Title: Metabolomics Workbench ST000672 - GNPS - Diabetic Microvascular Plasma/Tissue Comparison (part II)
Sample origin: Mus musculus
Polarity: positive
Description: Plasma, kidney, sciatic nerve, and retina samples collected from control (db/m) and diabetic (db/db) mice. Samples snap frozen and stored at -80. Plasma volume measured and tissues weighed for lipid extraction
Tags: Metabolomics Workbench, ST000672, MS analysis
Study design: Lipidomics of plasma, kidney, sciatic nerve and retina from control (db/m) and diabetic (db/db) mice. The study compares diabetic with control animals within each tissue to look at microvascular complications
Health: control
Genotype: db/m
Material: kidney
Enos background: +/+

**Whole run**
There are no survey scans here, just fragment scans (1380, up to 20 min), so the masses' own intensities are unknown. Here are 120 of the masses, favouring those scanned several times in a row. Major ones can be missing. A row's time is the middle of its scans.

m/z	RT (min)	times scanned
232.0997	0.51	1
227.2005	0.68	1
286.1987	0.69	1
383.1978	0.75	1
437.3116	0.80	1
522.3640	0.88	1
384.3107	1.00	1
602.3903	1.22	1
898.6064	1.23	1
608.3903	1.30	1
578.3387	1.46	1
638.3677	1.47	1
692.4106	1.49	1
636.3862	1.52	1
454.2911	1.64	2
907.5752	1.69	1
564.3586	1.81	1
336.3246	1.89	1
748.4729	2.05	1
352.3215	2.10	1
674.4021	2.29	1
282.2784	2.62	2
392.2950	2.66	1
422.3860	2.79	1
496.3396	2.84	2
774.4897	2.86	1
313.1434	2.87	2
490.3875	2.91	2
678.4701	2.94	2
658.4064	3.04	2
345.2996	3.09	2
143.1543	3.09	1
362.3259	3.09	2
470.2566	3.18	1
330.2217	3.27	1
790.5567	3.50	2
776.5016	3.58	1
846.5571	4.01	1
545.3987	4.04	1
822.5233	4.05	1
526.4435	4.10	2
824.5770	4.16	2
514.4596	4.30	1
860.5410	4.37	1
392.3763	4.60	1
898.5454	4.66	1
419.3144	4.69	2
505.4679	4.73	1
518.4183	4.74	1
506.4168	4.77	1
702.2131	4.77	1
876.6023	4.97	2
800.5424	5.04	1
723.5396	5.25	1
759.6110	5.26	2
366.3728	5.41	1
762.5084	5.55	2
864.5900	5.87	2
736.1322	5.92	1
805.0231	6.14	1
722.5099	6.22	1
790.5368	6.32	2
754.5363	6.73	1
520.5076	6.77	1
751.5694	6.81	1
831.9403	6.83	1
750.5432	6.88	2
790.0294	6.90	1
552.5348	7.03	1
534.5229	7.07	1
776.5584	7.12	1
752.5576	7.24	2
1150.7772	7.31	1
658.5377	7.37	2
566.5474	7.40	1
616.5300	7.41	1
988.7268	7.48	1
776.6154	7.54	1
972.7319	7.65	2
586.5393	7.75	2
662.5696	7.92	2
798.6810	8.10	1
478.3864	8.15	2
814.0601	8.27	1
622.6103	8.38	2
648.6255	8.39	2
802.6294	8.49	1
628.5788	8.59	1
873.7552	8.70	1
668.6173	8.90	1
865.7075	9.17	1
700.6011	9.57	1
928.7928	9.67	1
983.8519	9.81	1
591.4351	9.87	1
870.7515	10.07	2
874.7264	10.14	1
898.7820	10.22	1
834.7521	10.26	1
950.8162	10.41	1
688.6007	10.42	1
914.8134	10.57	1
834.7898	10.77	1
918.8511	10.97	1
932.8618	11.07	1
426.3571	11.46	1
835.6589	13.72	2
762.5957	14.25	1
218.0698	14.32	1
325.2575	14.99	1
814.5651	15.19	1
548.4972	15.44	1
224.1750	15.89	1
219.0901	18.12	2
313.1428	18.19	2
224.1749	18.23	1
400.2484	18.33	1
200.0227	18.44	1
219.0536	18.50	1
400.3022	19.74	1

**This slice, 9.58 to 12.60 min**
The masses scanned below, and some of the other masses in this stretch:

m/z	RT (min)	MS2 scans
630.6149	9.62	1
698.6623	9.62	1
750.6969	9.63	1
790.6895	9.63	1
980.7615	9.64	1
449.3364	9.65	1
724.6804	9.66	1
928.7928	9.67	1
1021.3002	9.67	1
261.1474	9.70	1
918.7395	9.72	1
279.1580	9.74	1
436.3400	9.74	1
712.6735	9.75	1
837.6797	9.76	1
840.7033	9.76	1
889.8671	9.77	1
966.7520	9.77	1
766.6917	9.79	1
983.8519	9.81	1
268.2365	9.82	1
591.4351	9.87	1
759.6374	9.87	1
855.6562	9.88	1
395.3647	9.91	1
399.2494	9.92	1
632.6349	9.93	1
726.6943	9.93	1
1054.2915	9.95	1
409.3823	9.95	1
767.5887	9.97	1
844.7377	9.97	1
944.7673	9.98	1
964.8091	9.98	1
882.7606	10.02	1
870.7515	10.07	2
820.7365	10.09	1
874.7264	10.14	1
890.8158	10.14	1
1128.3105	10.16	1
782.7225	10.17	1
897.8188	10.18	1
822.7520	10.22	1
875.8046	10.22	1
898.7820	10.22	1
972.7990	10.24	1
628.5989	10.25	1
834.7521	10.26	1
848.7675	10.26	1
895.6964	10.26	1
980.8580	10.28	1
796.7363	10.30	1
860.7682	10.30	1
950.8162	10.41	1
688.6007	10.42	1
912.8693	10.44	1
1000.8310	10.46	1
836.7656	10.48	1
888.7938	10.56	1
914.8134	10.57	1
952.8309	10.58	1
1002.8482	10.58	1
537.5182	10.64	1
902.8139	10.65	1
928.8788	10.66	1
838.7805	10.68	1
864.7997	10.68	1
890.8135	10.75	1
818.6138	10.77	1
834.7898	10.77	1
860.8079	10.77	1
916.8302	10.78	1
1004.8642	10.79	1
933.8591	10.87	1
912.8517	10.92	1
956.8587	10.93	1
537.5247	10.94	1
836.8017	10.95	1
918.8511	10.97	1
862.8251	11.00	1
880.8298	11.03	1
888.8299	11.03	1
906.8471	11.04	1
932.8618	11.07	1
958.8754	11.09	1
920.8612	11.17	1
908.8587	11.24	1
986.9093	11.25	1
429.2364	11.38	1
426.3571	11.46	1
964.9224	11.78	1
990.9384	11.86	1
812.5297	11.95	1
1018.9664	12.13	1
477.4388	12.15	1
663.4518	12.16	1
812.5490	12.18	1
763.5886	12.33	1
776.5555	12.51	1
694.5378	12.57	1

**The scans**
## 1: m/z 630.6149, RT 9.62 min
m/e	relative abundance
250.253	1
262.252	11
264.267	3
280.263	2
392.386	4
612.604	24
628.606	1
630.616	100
Best ion formula, uncertain: C42H80NO2+.

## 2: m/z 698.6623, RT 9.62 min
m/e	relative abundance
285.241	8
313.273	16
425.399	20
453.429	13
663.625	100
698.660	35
The ion is C43H88NO5+.

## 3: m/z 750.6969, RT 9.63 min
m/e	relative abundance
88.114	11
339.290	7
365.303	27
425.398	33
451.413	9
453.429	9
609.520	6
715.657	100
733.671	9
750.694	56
The ion is C47H92NO5+. Confidence 1.00.
Annotated peaks:
  750.694 precursor
  733.671 C47H89O5+
  715.657 C47H87O4+
  453.429 C29H57O3+
  451.413 C29H55O3+
  425.398 C27H53O3+
  339.290 C21H39O3+

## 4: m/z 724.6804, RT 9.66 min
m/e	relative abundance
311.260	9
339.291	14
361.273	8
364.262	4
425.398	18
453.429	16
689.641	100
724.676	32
Likely formula C45H86O5 ([M+NH4]+, ion C45H90NO5+). Confidence 0.96.
Annotated peaks:
  724.676 precursor
  689.641 C45H85O4+
  453.429 C29H57O3+
  425.398 C27H53O3+
  361.273 C23H37O3+
  339.291 C21H39O3+
  311.260 C19H35O3+

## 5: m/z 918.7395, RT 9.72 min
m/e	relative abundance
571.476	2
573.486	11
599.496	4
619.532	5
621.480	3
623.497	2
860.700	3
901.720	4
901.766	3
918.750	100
Best ion formula, uncertain: C59H98NO6+. The selected precursor is its M+2 isotope peak. Confidence 0.62.

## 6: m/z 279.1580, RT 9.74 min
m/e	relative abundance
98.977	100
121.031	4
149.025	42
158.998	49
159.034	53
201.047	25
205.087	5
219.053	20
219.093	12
Probably not a sample metabolite as such: calcium adduct ion, CaC10H27N2O4+. Confidence 0.73.

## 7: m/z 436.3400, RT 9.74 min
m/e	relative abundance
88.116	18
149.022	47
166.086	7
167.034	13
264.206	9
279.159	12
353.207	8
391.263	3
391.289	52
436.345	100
Likely formula C26H42O4 ([M+NH4]+, ion C26H46NO4+).

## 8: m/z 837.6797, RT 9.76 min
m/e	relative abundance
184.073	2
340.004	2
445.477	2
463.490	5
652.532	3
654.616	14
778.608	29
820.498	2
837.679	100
Probably SM 42:1;O2, C47H95N2O6P, as [M+Na]+. Confidence 0.74.
Annotated peaks:
  837.679 precursor
  778.608 C44H86NNaO6P+
  463.490 C32H63O+

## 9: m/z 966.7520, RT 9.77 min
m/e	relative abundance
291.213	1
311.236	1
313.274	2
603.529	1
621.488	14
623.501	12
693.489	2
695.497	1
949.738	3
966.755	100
Best ion formula, uncertain: C63H100NO6+.
Annotated peaks:
  966.755 precursor
  693.489 C47H65O4+
  623.501 C41H67O4+
  621.488 C41H65O4+
  313.274 C19H37O3+
  311.236 C22H31O+

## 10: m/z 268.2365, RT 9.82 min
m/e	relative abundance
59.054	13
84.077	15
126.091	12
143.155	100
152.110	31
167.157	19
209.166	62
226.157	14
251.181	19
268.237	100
Small ions: 143.155 C8H19N2+. No confident formula. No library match.

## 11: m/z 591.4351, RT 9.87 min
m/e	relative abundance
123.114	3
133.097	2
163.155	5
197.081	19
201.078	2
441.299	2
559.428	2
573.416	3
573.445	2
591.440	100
Small ions: 163.155 C6H19N4O+, 133.097 C5H13N2O2+. No confident formula. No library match.

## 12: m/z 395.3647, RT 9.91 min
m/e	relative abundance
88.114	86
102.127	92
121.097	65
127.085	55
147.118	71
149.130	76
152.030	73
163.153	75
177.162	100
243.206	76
Small ions: 147.118 C11H15+, 102.127 C6H16N+. No confident formula. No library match.

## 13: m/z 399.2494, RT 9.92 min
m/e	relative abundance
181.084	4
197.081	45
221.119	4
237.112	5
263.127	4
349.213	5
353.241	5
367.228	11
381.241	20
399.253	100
The ion is C25H35O4+. Confidence 0.98.
Annotated peaks:
  399.253 precursor
  381.241 C25H33O3+
  367.228 C24H31O3+
  263.127 C15H19O4+
  237.112 C13H17O4+
  221.119 C13H17O3+
  197.081 C10H13O4+
Chance of each structure for C25H34O4 [M+H]+:
  COC1=C(OC)C(=O)C(CCCCCCCCCCc2ccccc2)=C(C)C1=O: 28%
  something else: 72%

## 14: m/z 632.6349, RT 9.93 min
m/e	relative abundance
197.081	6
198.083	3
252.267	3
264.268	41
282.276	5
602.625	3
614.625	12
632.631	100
[M+H-H2O]+ of Cer 18:1;O2/24:0, C42H83NO3 (rule-based lipid annotation). Double-bond positions are not determined.
Annotated peaks:
  632.631 precursor
  614.625 C42H80NO+
  602.625 C41H80NO+
  264.268 C18H34N+

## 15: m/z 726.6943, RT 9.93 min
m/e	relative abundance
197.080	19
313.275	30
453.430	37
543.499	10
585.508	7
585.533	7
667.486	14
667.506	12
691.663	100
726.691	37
[M+NH4]+ of DG 16:0_26:0, C45H88O5 (rule-based lipid annotation).
Annotated peaks:
  726.691 precursor
  691.663 C45H87O4+
  543.499 C33H67O5+
  453.430 C29H57O3+
  313.275 C19H37O3+

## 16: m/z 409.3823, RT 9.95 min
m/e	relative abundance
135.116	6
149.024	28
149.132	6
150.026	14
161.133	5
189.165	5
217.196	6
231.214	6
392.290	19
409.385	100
Small ions: 161.133 C12H17+. No confident formula. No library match.

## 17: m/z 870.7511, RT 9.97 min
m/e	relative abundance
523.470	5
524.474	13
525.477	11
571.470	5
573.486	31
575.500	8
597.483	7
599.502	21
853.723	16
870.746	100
The ion is best explained as C55H100NO6+.
Annotated peaks:
  870.746 precursor
  599.502 C39H67O4+
  573.486 C37H65O4+
  571.470 C37H63O4+
  523.470 C33H63O4+

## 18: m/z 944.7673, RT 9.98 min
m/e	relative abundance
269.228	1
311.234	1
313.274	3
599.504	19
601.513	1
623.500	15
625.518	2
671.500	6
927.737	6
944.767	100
The ion is C61H102NO6+. Confidence 0.99. Likely class: Glycerolipids.
Annotated peaks:
  944.767 precursor
  671.500 C45H67O4+
  625.518 C41H69O4+
  623.500 C41H67O4+
  599.504 C39H67O4+
  313.274 C19H37O3+
  269.228 C20H29+

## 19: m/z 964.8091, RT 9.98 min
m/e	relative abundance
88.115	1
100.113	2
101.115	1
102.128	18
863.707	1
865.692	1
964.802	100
Small ions: 102.128 C6H16N+, 100.113 C6H14N+. No confident formula. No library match.

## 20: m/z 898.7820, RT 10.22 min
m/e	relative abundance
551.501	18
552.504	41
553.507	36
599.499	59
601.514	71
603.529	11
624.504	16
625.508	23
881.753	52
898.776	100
Level 4: C57H104NO6+.
Annotated peaks:
  898.776 precursor
  625.508 C40H67NO4+•
  551.501 C35H67O4+

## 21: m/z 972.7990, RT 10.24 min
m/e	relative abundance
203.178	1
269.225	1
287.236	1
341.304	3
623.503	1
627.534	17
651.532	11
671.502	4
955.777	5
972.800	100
Level 3: TG 60:10 | C63H102O6 | [M+NH4]+. Sum composition; the individual chains are not resolved.
Annotated peaks:
  972.800 precursor
  955.777 C63H103O6+
  671.502 C45H67O4+
  651.532 C43H71O4+
  627.534 C41H71O4+
  623.503 C41H67O4+
  341.304 C21H41O3+
  287.236 C20H31O+

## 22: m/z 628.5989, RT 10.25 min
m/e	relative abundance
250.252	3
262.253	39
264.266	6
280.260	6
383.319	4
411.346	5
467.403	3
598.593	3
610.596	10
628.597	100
Candidate ion formulas, none certain: C42H78NO2+, score 0.56. Assuming C42H78NO2+: peaks explained: 610.596 C42H76NO+, 598.593 C41H76NO+, 262.253 C18H32N+. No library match.

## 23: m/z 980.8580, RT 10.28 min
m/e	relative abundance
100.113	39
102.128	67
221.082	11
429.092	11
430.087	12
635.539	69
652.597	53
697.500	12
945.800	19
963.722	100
Small ions: 102.128 C6H16N+, 100.113 C6H14N+. No confident formula. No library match.

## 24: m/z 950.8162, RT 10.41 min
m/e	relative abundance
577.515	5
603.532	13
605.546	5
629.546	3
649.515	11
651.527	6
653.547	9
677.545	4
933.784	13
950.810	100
Precursor ion composition C61H108NO6+; no structure assigned.
Annotated peaks:
  950.810 precursor
  603.532 C39H71O4+

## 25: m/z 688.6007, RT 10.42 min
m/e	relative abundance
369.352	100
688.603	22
Level 3: CE 20:5 | C47H74O2 | [M+NH4]+.
Annotated peaks:
  688.603 precursor
  369.352 C27H45+

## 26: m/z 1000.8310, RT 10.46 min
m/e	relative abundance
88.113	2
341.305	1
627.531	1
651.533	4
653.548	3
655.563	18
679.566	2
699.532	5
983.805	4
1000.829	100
Lipid: TG 62:10 (C65H106O6, [M+NH4]+). Sum composition; the individual chains are not resolved.
Annotated peaks:
  1000.829 precursor
  983.805 C65H107O6+
  699.532 C47H71O4+
  679.566 C45H75O4+
  653.548 C43H73O4+
  651.533 C43H71O4+
  341.305 C21H41O3+

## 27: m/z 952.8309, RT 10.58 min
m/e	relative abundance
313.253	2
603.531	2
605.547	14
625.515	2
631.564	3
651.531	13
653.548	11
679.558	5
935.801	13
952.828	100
The ion is C61H110NO6+. Confidence 1.00.
Annotated peaks:
  952.828 precursor
  679.558 C44H73NO4+•
  653.548 C43H73O4+
  631.564 C41H75O4+
  605.547 C39H73O4+
  313.253 C22H33O+

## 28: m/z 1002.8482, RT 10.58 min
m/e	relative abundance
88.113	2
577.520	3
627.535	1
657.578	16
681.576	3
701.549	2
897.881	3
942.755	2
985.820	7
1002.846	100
Formula only (level 4): ion C65H112NO6+; adduct uncertain.
Annotated peaks:
  1002.846 precursor
  985.820 C65H109O6+
  701.549 C47H73O4+
  627.535 C41H71O4+
  577.520 C37H69O4+
  88.113 C5H14N+

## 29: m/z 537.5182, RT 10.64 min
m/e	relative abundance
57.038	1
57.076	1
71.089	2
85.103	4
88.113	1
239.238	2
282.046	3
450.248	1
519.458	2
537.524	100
Small ions: 88.113 C5H14N+. No confident formula. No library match.

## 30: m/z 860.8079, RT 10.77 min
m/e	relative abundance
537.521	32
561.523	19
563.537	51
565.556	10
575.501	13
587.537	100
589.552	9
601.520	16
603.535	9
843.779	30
Likely formula C55H102O5 ([M+NH4]+, ion C55H106NO5+). Confidence 0.97. Likely class: Glycerolipids.
Annotated peaks:
  843.779 C55H103O5+
  603.535 C39H71O4+
  587.537 C39H71O3+
  575.501 C37H67O4+
  565.556 C37H73O3+
  563.537 C37H71O3+
  561.523 C37H69O3+

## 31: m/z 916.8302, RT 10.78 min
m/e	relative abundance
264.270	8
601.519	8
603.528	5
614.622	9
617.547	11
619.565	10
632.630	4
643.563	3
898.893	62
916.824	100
No confident formula. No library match.

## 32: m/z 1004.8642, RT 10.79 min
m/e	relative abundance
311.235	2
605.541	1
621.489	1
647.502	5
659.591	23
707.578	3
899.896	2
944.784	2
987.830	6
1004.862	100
Best ion formula, uncertain: C65H114NO6+.

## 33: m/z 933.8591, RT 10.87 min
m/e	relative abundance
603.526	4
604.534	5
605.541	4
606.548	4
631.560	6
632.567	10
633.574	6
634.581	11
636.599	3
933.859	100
Best ion formula, uncertain: C58H113N2O6+. This ion alone may not settle the call. Confidence 0.85.
Annotated peaks:
  933.859 precursor
  634.581 C40H76NO4+
  633.574 C40H75NO4+•
  631.560 C36H75N2O6+
  606.548 C38H72NO4+
  605.541 C38H71NO4+•
  604.534 C38H70NO4+
  603.526 C38H69NO4+•

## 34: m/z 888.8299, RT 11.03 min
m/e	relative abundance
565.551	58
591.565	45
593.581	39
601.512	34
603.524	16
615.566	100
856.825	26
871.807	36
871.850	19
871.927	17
The ion is C57H110NO5+. This scan alone may not settle the call.

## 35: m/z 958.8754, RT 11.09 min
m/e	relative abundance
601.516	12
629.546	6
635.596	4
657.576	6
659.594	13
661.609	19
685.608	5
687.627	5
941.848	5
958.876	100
The ion is C61H116NO6+.

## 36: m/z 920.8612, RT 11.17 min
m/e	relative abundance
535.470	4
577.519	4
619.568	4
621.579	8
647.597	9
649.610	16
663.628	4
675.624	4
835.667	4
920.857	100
Lipid: TG 55:1 (C58H110O6, [M+NH4]+). Sum composition; the individual chains are not resolved.
Annotated peaks:
  920.857 precursor
  663.628 C43H83O4+
  649.610 C42H81O4+
  647.597 C42H79O4+
  621.579 C40H77O4+
  619.568 C40H75O4+
  577.519 C37H69O4+
  535.470 C34H63O4+

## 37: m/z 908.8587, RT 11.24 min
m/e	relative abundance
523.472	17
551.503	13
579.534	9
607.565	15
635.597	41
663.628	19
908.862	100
Lipid: TG 54:0 (C57H110O6, [M+NH4]+).
Annotated peaks:
  908.862 precursor
  663.628 C43H83O4+
  635.597 C41H79O4+
  607.565 C39H75O4+
  579.534 C37H71O4+
  551.503 C35H67O4+
  523.472 C33H63O4+

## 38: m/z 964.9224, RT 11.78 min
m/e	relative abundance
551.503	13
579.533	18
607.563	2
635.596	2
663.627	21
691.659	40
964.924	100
triacylglycerol; TG 58:0; C61H118O6; [M+NH4]+.
Annotated peaks:
  964.924 precursor
  691.659 C45H87O4+
  663.627 C43H83O4+
  635.596 C41H79O4+
  579.533 C37H71O4+
  551.503 C35H67O4+

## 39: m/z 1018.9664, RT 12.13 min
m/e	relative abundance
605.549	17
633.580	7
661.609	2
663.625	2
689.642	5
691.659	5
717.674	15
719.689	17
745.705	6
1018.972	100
triacylglycerol; TG 62:1; C65H124O6; [M+NH4]+. Only the total of carbons and double bonds is known.
Annotated peaks:
  1018.972 precursor
  745.705 C49H93O4+
  719.689 C47H91O4+
  717.674 C47H89O4+
  691.659 C45H87O4+
  689.642 C45H85O4+
  633.580 C41H77O4+
  605.549 C39H73O4+

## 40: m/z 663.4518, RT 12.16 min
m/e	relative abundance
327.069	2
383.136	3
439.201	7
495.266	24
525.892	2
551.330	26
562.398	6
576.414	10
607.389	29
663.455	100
Tentatively Tris(2,4-di-tert-butylphenyl)phosphate, CC(C)(C)c1ccc(OP(=O)(Oc2ccc(C(C)(C)C)cc2C(C)(C)C)Oc2ccc(C(C)(C)C)cc2C(C)(C)C)c(C(C)(C)C)c1 or a related isomer (C42H63O4P, [M+H]+). This scan alone may not settle the call. Confidence 0.67.
Annotated peaks:
  663.455 precursor
  607.389 C38H56O4P+
  551.330 C34H48O4P+
  495.266 C30H40O4P+
Chance of each structure for C42H63O4P [M+H]+:
  Tris(2,4-di-tert-butylphenyl)phosphate, CC(C)(C)c1ccc(OP(=O)(Oc2ccc(C(C)(C)C)cc2C(C)(C)C)Oc2ccc(C(C)(C)C)cc2C(C)(C)C)c(C(C)(C)C)c1: 35%
  tris(3,5-ditert-butylphenyl) phosphate, CC(C)(C)c1cc(OP(=O)(Oc2cc(C(C)(C)C)cc(C(C)(C)C)c2)Oc2cc(C(C)(C)C)cc(C(C)(C)C)c2)cc(C(C)(C)C)c1: 7%
  tris(2,5-ditert-butylphenyl) phosphate, CC(C)(C)c1ccc(C(C)(C)C)c(OP(=O)(Oc2cc(C(C)(C)C)ccc2C(C)(C)C)Oc2cc(C(C)(C)C)ccc2C(C)(C)C)c1: 5%
  tris(3,4-ditert-butylphenyl) phosphate, CC(C)(C)c1ccc(OP(=O)(Oc2ccc(C(C)(C)C)c(C(C)(C)C)c2)Oc2ccc(C(C)(C)C)c(C(C)(C)C)c2)cc1C(C)(C)C: 5%
  tris(2,3-ditert-butylphenyl) phosphate, CC(C)(C)c1cccc(OP(=O)(Oc2cccc(C(C)(C)C)c2C(C)(C)C)Oc2cccc(C(C)(C)C)c2C(C)(C)C)c1C(C)(C)C: 4%
  something else: 44%

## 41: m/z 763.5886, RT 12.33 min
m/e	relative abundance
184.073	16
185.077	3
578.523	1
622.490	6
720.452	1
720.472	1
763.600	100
Best ion formula, uncertain: C41H84N2O8P+. Confidence 0.68.

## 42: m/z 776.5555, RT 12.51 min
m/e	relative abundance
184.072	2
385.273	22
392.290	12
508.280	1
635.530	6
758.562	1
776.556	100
The ion is C45H79NO7P+. Confidence 1.00.
Annotated peaks:
  776.556 precursor
  508.280 C27H43NO6P+

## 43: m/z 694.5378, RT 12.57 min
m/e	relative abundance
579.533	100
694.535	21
Best ion formula, uncertain: C37H77NO8P+. This ion alone may not settle the call.

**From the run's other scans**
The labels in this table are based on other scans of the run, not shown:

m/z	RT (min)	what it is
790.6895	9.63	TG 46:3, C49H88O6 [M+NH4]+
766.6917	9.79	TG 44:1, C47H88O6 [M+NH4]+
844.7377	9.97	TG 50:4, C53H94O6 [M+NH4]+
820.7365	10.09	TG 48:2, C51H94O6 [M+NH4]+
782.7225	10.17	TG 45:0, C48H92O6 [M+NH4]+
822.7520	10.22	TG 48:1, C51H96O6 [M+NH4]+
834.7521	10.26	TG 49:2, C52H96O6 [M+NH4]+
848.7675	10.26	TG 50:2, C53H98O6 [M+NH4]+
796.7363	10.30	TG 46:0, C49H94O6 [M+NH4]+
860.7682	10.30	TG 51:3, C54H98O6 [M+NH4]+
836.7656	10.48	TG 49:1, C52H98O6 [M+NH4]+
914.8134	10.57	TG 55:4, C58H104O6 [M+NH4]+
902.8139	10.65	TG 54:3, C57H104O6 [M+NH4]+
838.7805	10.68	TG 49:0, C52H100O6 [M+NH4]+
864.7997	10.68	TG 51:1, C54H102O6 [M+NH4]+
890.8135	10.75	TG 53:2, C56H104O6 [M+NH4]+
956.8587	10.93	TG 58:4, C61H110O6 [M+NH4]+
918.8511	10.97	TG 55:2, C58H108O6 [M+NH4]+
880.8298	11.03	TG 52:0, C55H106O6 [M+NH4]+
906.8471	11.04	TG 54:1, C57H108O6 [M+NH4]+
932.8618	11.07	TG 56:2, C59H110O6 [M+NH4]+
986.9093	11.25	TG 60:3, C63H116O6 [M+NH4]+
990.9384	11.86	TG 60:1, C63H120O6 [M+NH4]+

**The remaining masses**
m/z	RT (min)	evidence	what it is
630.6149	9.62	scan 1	tentatively C42H80NO2+
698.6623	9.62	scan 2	probably C43H88NO5+
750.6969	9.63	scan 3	C47H92NO5+
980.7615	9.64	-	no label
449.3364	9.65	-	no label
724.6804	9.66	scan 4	probably C45H86O5 [M+NH4]+
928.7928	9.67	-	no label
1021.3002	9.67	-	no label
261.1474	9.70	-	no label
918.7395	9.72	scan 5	perhaps an isotope peak of C59H98NO6+
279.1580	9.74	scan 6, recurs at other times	probably a calcium adduct ion (perhaps background, or a peak's tail)
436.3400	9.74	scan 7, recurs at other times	probably C26H42O4 [M+NH4]+ (perhaps background, or a peak's tail)
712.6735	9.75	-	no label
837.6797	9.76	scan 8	likely SM 42:1;O2, C47H95N2O6P [M+Na]+
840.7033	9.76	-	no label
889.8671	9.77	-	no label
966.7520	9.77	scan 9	tentatively C63H100NO6+
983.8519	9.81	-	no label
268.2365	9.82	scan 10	no label
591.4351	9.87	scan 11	no label
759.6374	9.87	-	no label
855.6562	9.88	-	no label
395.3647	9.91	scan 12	no label
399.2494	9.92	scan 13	C25H35O4+
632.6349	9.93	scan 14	Cer 18:1;O2/24:0, C42H83NO3 [M+H-H2O]+
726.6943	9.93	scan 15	DG 16:0_26:0, C45H88O5 [M+NH4]+
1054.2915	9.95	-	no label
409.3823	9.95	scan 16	no label
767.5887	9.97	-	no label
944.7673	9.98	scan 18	C61H102NO6+
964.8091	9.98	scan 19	no label
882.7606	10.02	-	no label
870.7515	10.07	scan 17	C55H100NO6+
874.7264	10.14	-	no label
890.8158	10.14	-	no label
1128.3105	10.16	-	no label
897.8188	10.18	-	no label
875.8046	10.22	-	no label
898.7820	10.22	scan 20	C57H104NO6+
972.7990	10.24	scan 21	TG 60:10, C63H102O6 [M+NH4]+
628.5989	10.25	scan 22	no label
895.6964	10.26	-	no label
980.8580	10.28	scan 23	no label
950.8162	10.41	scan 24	C61H108NO6+
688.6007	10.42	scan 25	CE 20:5, C47H74O2 [M+NH4]+
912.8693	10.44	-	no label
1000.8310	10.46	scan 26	TG 62:10, C65H106O6 [M+NH4]+
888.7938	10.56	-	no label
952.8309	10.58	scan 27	C61H110NO6+
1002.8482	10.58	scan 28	C65H112NO6+
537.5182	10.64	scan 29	no label
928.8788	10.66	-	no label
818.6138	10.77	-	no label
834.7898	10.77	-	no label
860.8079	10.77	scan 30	probably C55H102O5 [M+NH4]+
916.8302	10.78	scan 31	no label
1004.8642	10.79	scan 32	tentatively C65H114NO6+
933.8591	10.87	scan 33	tentatively C58H113N2O6+
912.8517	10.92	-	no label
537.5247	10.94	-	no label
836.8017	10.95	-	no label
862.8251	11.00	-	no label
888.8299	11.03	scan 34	probably C57H110NO5+
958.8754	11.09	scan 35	probably C61H116NO6+
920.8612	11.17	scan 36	TG 55:1, C58H110O6 [M+NH4]+
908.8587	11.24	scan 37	TG 54:0, C57H110O6 [M+NH4]+
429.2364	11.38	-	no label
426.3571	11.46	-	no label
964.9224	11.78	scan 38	TG 58:0, C61H118O6 [M+NH4]+
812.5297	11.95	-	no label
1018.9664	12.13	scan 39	TG 62:1, C65H124O6 [M+NH4]+
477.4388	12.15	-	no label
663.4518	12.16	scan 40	tentatively Tris(2,4-di-tert-butylphenyl)phosphate or an isomer, C42H63O4P [M+H]+, usually a lab contaminant
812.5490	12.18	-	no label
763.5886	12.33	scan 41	tentatively C41H84N2O8P+
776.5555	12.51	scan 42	C45H79NO7P+
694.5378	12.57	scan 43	tentatively C37H77NO8P+